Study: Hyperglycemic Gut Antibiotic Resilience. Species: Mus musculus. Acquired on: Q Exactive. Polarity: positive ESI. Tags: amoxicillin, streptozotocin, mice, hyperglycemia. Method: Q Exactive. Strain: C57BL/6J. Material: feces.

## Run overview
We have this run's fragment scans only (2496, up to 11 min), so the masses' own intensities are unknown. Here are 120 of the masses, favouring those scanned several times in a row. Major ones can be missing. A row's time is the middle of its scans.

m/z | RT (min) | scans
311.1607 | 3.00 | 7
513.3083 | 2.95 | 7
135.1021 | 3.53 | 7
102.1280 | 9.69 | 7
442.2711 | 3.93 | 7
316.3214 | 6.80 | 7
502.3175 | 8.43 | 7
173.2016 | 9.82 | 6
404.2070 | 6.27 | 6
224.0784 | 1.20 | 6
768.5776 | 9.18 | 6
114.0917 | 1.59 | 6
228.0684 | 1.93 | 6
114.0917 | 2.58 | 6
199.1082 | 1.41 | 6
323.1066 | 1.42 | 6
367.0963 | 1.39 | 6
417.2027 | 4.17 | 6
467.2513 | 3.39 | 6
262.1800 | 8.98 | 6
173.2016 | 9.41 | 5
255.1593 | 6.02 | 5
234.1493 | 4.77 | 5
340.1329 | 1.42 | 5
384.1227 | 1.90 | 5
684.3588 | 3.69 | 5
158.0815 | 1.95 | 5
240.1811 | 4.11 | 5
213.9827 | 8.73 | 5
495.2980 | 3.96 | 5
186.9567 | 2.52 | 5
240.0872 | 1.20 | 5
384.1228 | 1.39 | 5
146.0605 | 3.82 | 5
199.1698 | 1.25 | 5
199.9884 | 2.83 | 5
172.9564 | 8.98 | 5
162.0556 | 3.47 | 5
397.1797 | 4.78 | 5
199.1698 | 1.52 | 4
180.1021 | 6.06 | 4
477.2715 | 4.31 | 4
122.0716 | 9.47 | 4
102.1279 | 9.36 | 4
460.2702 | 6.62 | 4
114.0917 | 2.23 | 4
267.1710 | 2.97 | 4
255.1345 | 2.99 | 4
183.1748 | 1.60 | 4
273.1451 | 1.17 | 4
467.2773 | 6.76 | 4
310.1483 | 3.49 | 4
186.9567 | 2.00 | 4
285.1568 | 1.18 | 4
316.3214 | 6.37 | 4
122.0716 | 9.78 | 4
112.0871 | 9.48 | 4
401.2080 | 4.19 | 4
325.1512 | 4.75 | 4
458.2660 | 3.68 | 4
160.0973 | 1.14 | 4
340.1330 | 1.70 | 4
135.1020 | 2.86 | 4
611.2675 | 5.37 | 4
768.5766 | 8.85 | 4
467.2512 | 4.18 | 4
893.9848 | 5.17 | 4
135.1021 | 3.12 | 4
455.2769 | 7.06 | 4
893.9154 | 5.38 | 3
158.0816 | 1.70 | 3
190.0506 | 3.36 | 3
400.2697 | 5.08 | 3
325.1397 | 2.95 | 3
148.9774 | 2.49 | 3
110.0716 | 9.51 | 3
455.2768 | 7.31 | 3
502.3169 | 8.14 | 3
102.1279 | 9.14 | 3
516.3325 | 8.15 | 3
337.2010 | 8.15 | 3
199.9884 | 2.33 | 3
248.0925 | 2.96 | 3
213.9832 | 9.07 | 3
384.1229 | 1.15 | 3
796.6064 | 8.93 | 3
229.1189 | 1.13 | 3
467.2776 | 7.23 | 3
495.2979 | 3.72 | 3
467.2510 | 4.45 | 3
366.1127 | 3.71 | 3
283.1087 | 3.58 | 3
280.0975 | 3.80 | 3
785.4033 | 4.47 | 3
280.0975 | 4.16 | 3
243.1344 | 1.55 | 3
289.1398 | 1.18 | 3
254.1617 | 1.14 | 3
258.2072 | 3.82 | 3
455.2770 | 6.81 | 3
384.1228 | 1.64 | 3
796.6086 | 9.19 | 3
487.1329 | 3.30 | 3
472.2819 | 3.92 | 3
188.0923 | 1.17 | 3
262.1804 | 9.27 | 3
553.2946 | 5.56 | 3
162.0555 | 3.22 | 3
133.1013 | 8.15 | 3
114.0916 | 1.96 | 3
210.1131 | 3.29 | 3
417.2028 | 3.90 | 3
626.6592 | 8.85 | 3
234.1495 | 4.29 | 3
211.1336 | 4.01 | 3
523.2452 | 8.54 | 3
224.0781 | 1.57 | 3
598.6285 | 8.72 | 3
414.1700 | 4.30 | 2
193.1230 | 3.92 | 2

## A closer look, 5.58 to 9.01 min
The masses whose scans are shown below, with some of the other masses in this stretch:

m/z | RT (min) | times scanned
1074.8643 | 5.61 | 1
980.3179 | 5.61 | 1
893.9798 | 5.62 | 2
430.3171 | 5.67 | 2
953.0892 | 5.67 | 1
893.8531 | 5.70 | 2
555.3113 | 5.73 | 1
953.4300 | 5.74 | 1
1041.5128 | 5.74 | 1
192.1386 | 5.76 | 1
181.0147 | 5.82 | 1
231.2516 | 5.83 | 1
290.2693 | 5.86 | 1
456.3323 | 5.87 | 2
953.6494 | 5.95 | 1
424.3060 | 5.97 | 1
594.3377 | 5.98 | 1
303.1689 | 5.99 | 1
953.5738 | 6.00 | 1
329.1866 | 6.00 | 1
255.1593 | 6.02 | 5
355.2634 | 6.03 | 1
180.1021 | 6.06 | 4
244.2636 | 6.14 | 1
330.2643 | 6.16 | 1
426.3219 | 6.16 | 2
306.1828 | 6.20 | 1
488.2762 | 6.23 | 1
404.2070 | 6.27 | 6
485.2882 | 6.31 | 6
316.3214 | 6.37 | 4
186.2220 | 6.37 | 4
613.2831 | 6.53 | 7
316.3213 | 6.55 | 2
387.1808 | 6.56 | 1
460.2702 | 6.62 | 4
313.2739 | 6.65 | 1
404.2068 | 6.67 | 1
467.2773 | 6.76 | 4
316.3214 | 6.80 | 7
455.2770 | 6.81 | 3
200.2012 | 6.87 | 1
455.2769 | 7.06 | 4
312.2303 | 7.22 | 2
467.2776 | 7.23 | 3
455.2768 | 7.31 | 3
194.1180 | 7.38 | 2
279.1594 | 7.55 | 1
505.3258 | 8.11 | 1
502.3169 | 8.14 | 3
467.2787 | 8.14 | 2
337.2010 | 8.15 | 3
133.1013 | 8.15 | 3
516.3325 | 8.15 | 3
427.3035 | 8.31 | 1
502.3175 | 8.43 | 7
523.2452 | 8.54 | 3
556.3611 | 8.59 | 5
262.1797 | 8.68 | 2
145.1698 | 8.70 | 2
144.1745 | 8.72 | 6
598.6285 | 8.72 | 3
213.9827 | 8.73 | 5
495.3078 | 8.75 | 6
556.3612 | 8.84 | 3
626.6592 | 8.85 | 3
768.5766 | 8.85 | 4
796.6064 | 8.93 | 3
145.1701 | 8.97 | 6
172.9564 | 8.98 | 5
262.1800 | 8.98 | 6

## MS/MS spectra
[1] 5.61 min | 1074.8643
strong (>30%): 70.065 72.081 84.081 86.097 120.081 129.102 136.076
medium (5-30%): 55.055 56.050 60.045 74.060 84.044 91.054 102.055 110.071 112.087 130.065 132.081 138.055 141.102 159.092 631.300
Fragments with one fitting formula: 159.092 C10H11N2+, 141.102 C7H13N2O+, 138.055 C7H8NO2+, 136.076 C8H10NO+, 132.081 C9H10N+, 130.065 C9H8N+, 129.102 C6H13N2O+, 120.081 C8H10N+, 112.087 C5H10N3+, 110.071 C5H8N3+, 102.055 C4H8NO2+, 91.054 C7H7+, 86.097 C5H12N+, 84.081 C5H10N+, 84.044 C4H6NO+, 74.060 C3H8NO+, 72.081 C4H10N+, 70.065 C4H8N+, 60.045 C2H6NO+, 56.050 C3H6N+, 55.055 C4H7+.

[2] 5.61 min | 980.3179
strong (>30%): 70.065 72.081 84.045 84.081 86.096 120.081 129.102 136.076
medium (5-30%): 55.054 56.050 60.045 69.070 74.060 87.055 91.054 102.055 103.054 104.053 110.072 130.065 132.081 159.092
Fragments with one fitting formula: 159.092 C10H11N2+, 136.076 C8H10NO+, 132.081 C9H10N+, 130.065 C9H8N+, 129.102 C6H13N2O+, 120.081 C8H10N+, 110.072 C5H8N3+, 103.054 C8H7+, 102.055 C4H8NO2+, 91.054 C7H7+, 87.055 C3H7N2O+, 86.096 C5H12N+, 84.081 C5H10N+, 84.045 C4H6NO+, 74.060 C3H8NO+, 72.081 C4H10N+, 70.065 C4H8N+, 69.070 C5H9+, 60.045 C2H6NO+, 56.050 C3H6N+, 55.054 C4H7+.

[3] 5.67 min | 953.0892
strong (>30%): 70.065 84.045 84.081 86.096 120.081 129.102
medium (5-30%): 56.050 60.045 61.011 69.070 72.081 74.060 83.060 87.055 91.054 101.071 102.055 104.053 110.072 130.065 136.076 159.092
Fragments with one fitting formula: 159.092 C10H11N2+, 136.076 C8H10NO+, 130.065 C9H8N+, 129.102 C6H13N2O+, 120.081 C8H10N+, 110.072 C5H8N3+, 102.055 C4H8NO2+, 101.071 C4H9N2O+, 91.054 C7H7+, 87.055 C3H7N2O+, 86.096 C5H12N+, 84.081 C5H10N+, 84.045 C4H6NO+, 83.060 C4H7N2+, 74.060 C3H8NO+, 72.081 C4H10N+, 70.065 C4H8N+, 69.070 C5H9+, 60.045 C2H6NO+, 56.050 C3H6N+.

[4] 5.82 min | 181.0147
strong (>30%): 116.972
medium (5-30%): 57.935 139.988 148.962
Likely inorganic or metal-containing ion.

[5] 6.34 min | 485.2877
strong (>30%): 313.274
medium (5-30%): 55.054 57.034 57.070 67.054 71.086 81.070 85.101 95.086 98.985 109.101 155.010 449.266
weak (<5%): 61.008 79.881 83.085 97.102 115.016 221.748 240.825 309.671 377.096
A weak lead: LPG 16:0, C22H45O9P, [M+H]+.
Peak formulas, by exact mass: 449.266 C22H42O7P+ loss of 2 H2O; 313.274 C19H37O3+ loss of C3H9O6P; 155.010 C3H8O5P+; 109.101 C8H13+; 98.985 H4O4P+; 95.086 C7H11+; 85.101 C6H13+; 83.085 C6H11+; 81.070 C6H9+; 71.086 C5H11+; 67.054 C5H7+; 57.070 C4H9+; 57.034 C3H5O+; 55.054 C4H7+

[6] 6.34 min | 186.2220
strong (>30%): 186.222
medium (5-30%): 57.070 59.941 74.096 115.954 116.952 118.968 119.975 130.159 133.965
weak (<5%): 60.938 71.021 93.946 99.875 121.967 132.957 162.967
Composition C12H28N+; not identified further.

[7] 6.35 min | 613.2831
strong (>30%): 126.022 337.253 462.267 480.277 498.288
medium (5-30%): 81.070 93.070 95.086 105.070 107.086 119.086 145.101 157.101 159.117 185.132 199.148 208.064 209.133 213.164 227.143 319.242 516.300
Composition C26H49N2O10S2+; not identified further. Likely class: Steroids and steroid derivatives.
Peak formulas, by exact mass: 516.300 C26H46NO7S+ loss of H3NO3S; 227.143 C16H19O+; 213.164 C16H21+; 208.064 C7H14NO4S+; 199.148 C15H19+; 185.132 C14H17+; 159.117 C12H15+; 157.101 C12H13+; 145.101 C11H13+; 126.022 C2H8NO3S+; 119.086 C9H11+; 107.086 C8H11+; 105.070 C8H9+; 95.086 C7H11+; 93.070 C7H9+; 81.070 C6H9+

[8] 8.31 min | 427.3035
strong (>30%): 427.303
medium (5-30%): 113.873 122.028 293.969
Composition C22H44NaO6+; not identified further. This ion alone may not settle the call.

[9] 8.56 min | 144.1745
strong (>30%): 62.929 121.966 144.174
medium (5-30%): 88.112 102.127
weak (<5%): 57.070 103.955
Ion formula probably C9H22N+. Some main peaks are unassigned, so the spectrum may be mixed.

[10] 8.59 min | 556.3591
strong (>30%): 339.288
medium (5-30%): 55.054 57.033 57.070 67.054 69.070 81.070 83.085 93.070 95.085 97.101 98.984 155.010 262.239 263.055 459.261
Ion formula probably C26H55NO9P+.
Peak formulas, by exact mass: 262.239 C14H32NO3+; 155.010 C3H8O5P+; 98.984 H4O4P+; 97.101 C7H13+; 95.085 C7H11+; 93.070 C7H9+; 83.085 C6H11+; 81.070 C6H9+; 69.070 C5H9+; 67.054 C5H7+; 57.070 C4H9+; 57.033 C3H5O+; 55.054 C4H7+

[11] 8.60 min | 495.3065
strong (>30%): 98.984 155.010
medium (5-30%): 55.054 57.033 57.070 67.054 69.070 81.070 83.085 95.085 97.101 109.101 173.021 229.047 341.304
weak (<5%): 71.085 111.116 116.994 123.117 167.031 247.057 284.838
C24H48O8P+; most likely C24H47O8P as [M+H]+. No structure assigned. Likely class: Glycerophospholipids.
Peak formulas, by exact mass: 229.047 C6H14O7P+; 173.021 C3H10O6P+; 155.010 C3H8O5P+; 109.101 C8H13+; 98.984 H4O4P+; 97.101 C7H13+; 95.085 C7H11+; 83.085 C6H11+; 81.070 C6H9+; 69.070 C5H9+; 67.054 C5H7+; 57.070 C4H9+; 57.033 C3H5O+; 55.054 C4H7+

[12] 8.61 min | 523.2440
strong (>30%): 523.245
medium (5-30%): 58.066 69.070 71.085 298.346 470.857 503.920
Ion formula probably C22H45KO9P+. This ion alone may not settle the call.

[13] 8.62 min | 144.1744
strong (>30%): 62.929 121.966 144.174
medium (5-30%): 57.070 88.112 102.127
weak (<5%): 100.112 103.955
Ion formula probably C9H22N+. Some main peaks are unassigned, so the spectrum may be mixed.

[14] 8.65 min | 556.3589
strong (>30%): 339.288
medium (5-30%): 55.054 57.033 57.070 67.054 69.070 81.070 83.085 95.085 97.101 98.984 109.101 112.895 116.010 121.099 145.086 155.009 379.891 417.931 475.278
Ion formula probably C26H55NO9P+. A better scan would help confirm this.

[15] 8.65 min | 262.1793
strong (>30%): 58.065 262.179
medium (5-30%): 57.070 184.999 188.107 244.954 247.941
Composition C16H24NO2+; not identified further. A better scan would help confirm this.
Peak formulas, by exact mass: 262.179 C16H24NO2+ precursor; 188.107 C12H14NO+ loss of C4H10O; 58.065 C3H8N+; 57.070 C4H9+

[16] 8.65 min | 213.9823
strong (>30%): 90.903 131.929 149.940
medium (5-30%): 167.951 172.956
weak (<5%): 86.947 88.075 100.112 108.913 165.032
Likely inorganic or metal-containing ion.

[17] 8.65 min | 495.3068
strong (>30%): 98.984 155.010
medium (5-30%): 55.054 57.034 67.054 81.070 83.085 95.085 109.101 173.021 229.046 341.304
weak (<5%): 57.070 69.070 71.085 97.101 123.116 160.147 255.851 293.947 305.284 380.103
C24H48O8P+; most likely C24H47O8P as [M+H]+. No structure assigned. Likely class: Glycerophospholipids.
Peak formulas, by exact mass: 229.046 C6H14O7P+; 173.021 C3H10O6P+; 155.010 C3H8O5P+; 109.101 C8H13+; 98.984 H4O4P+; 97.101 C7H13+; 95.085 C7H11+; 83.085 C6H11+; 81.070 C6H9+; 69.070 C5H9+; 67.054 C5H7+; 57.034 C3H5O+; 55.054 C4H7+

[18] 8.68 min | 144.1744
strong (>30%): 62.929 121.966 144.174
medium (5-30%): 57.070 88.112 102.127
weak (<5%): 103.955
Ion formula probably C9H22N+. Some main peaks are unassigned, so the spectrum may be mixed.

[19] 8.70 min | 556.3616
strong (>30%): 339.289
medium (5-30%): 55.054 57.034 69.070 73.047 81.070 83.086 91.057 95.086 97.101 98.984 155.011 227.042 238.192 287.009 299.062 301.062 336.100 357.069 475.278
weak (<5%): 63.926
Likely the lipid LPG 20:1 (C26H51O9P, [M+NH4]+).
Peak formulas, by exact mass: 339.289 C21H39O3+; 155.011 C3H8O5P+; 98.984 H4O4P+; 97.101 C7H13+; 95.086 C7H11+; 83.086 C6H11+; 81.070 C6H9+; 69.070 C5H9+; 57.034 C3H5O+; 55.054 C4H7+

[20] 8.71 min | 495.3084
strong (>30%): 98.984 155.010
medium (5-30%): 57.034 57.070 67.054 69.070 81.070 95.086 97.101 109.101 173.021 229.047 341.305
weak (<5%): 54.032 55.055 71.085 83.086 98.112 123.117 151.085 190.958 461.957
C24H48O8P+; most likely C24H47O8P as [M+H]+. No structure assigned. Likely class: Glycerophospholipids.
Peak formulas, by exact mass: 341.305 C21H41O3+ loss of C3H7O5P; 229.047 C6H14O7P+; 173.021 C3H10O6P+; 155.010 C3H8O5P+; 109.101 C8H13+; 98.984 H4O4P+; 97.101 C7H13+; 95.086 C7H11+; 81.070 C6H9+; 69.070 C5H9+; 67.054 C5H7+; 57.070 C4H9+; 57.034 C3H5O+; 55.055 C4H7+

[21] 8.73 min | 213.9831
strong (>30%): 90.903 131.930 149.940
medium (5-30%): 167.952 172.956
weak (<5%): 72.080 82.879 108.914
Likely inorganic or metal-containing ion.

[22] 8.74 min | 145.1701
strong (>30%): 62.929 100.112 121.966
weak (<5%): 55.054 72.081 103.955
C8H21N2+; most likely C8H20N2 as [M+H]+. No structure assigned. Some main peaks are unassigned, so the spectrum may be mixed.

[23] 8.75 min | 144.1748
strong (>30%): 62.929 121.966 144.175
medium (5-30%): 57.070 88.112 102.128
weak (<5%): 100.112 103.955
Ion formula probably C9H22N+. Some main peaks are unassigned, so the spectrum may be mixed.

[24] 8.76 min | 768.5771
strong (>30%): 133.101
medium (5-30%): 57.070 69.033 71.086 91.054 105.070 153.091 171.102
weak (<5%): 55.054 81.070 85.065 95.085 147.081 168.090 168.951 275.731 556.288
C47H78NO7+; most likely C47H74O7 as [M+NH4]+. No structure assigned. A better scan would help confirm this.
Structure candidates for C47H74O7 [M+NH4]+, most likely first: CCCCCCCCCCCCCCCCCC(=O)OCC(O)C1OC(c2ccc(CCC)cc2)OC2C(CCC)OC(c3ccc(CCC)cc3)OC12 (in silico), p=0.06; CCCCCCCCCCCCCCCCCC(=O)OC(CO)C1OC(c2ccc(CCC)cc2)OC2C(CCC)OC(c3ccc(CCC)cc3)OC12 (in silico), p=0.04; something else, p=0.90
Peak formulas, by exact mass: 171.102 C9H15O3+; 153.091 C9H13O2+; 147.081 C10H11O+; 133.101 C10H13+; 105.070 C8H9+; 95.085 C7H11+; 91.054 C7H7+; 85.065 C5H9O+; 71.086 C5H11+; 69.033 C4H5O+; 57.070 C4H9+

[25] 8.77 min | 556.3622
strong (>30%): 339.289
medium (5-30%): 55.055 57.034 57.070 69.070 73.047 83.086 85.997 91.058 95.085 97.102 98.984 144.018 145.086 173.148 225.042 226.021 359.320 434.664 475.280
Likely the lipid LPG 20:1 (C26H51O9P, [M+NH4]+).
Peak formulas, by exact mass: 339.289 C21H39O3+; 145.086 C7H13O3+; 98.984 H4O4P+; 97.102 C7H13+; 95.085 C7H11+; 83.086 C6H11+; 69.070 C5H9+; 57.070 C4H9+; 57.034 C3H5O+; 55.055 C4H7+

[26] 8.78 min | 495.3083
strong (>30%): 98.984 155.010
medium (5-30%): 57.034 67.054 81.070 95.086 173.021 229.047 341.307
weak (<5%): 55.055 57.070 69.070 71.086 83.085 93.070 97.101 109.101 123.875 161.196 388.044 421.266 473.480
C24H48O8P+; most likely C24H47O8P as [M+H]+. No structure assigned. Likely class: Glycerophospholipids.
Peak formulas, by exact mass: 341.307 C21H41O3+ loss of C3H7O5P; 229.047 C6H14O7P+; 173.021 C3H10O6P+; 155.010 C3H8O5P+; 98.984 H4O4P+; 97.101 C7H13+; 95.086 C7H11+; 81.070 C6H9+; 71.086 C5H11+; 69.070 C5H9+; 67.054 C5H7+; 57.034 C3H5O+; 55.055 C4H7+

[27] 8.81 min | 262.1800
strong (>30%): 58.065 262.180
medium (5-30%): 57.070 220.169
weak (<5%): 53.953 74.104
Composition C16H24NO2+; not identified further.
Structure candidates for C16H25NO3 [M+H-H2O]+, most likely first: Axomadol, COc1cccc(C2(O)CC(O)CCC2CN(C)C)c1, p=0.29; something else, p=0.71
Peak formulas, by exact mass: 262.180 C16H24NO2+ precursor; 58.065 C3H8N+; 57.070 C4H9+

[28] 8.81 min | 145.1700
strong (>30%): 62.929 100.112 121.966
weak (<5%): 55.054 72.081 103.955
C8H21N2+; most likely C8H20N2 as [M+H]+. No structure assigned. Some main peaks are unassigned, so the spectrum may be mixed.

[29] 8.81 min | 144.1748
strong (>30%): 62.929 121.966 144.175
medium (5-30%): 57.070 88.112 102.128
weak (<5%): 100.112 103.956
Ion formula probably C9H22N+. Some main peaks are unassigned, so the spectrum may be mixed.

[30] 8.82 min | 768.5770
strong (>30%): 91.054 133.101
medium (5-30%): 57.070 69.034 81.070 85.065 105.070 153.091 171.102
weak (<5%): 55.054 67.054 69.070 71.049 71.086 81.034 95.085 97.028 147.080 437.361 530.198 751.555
C47H78NO7+; most likely C47H74O7 as [M+NH4]+. No structure assigned.
Structure candidates for C47H74O7 [M+NH4]+, most likely first: CCCCCCCCCCCCCCCCCC(=O)OCC(O)C1OC(c2ccc(CCC)cc2)OC2C(CCC)OC(c3ccc(CCC)cc3)OC12 (in silico), p=0.08; CCCCCCCCCCCCCCCCCC(=O)OC(CO)C1OC(c2ccc(CCC)cc2)OC2C(CCC)OC(c3ccc(CCC)cc3)OC12 (in silico), p=0.05; something else, p=0.87
Peak formulas, by exact mass: 171.102 C9H15O3+; 153.091 C9H13O2+; 147.080 C10H11O+; 133.101 C10H13+; 105.070 C8H9+; 95.085 C7H11+; 91.054 C7H7+; 85.065 C5H9O+; 81.070 C6H9+; 69.034 C4H5O+; 57.070 C4H9+

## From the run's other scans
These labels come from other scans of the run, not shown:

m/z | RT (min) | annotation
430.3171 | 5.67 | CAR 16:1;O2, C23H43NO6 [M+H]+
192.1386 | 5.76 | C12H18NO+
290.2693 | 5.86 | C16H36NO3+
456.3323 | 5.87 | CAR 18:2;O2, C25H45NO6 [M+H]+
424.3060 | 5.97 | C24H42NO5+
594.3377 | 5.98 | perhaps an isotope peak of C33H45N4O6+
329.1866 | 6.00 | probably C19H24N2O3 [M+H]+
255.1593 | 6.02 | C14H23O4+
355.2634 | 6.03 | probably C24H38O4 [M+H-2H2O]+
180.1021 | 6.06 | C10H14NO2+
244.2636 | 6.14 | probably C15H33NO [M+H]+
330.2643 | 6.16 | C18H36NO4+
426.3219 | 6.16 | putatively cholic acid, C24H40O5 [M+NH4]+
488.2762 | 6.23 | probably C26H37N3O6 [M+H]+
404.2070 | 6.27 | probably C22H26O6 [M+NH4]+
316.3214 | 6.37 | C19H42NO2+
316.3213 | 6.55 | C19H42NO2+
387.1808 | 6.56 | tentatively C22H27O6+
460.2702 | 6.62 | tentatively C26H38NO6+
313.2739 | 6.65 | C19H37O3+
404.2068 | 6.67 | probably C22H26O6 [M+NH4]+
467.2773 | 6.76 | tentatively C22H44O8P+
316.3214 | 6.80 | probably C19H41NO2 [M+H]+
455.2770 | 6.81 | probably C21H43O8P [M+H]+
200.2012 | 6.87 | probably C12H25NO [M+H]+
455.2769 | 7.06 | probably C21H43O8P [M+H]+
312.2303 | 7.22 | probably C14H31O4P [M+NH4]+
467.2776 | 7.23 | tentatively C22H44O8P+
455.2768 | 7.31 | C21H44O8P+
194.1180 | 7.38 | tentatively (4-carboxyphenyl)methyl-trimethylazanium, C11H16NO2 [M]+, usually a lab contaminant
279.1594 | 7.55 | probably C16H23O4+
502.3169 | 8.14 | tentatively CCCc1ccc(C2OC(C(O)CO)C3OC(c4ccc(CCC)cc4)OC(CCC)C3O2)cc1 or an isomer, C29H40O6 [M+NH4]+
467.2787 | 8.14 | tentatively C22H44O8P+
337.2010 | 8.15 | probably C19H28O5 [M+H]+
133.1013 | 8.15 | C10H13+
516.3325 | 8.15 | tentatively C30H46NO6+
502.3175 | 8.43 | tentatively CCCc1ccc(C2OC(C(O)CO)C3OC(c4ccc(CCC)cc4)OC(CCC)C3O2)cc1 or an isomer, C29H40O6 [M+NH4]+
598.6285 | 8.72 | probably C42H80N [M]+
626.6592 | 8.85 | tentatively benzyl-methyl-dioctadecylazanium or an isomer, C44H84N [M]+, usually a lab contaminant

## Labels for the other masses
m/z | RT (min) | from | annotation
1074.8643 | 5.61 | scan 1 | unknown
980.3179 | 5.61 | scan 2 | unknown
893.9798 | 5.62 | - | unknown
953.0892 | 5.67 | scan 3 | unknown
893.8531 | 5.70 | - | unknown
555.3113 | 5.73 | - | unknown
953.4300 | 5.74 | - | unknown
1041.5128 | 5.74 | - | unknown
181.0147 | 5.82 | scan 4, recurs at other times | probably an inorganic or metal-containing ion (perhaps background, or a peak's tail)
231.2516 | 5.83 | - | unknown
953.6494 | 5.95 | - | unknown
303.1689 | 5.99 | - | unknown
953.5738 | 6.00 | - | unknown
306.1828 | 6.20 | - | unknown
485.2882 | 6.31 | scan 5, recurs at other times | tentatively LPG 16:0, C22H45O9P [M+H]+ (perhaps background, or a peak's tail)
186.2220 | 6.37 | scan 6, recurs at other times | probably C12H28N+ (perhaps background, or a peak's tail)
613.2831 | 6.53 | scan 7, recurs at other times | C26H49N2O10S2+ (perhaps background, or a peak's tail)
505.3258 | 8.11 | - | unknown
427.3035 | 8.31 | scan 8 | probably C22H44NaO6+
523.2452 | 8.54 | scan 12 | tentatively C22H45KO9P+
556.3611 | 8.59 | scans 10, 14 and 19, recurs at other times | likely LPG 20:1, C26H51O9P [M+NH4]+ (perhaps background, or a peak's tail)
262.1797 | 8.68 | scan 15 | probably C16H24NO2+
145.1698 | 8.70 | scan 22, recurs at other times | probably C8H20N2 [M+H]+ (the spectrum may be mixed) (perhaps background, or a peak's tail)
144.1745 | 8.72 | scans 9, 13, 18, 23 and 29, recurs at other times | tentatively C9H22N+ (the spectrum may be mixed) (perhaps background, or a peak's tail)
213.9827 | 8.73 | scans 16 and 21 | probably an inorganic or metal-containing ion
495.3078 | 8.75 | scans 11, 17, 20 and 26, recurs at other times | probably C24H47O8P [M+H]+ (perhaps background, or a peak's tail)
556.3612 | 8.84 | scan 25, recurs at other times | likely LPG 20:1, C26H51O9P [M+NH4]+ (perhaps background, or a peak's tail)
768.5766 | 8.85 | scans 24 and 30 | probably C47H74O7 [M+NH4]+
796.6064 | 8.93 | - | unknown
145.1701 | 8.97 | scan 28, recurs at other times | probably C8H20N2 [M+H]+ (the spectrum may be mixed) (perhaps background, or a peak's tail)
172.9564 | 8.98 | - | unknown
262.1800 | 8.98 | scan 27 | C16H24NO2+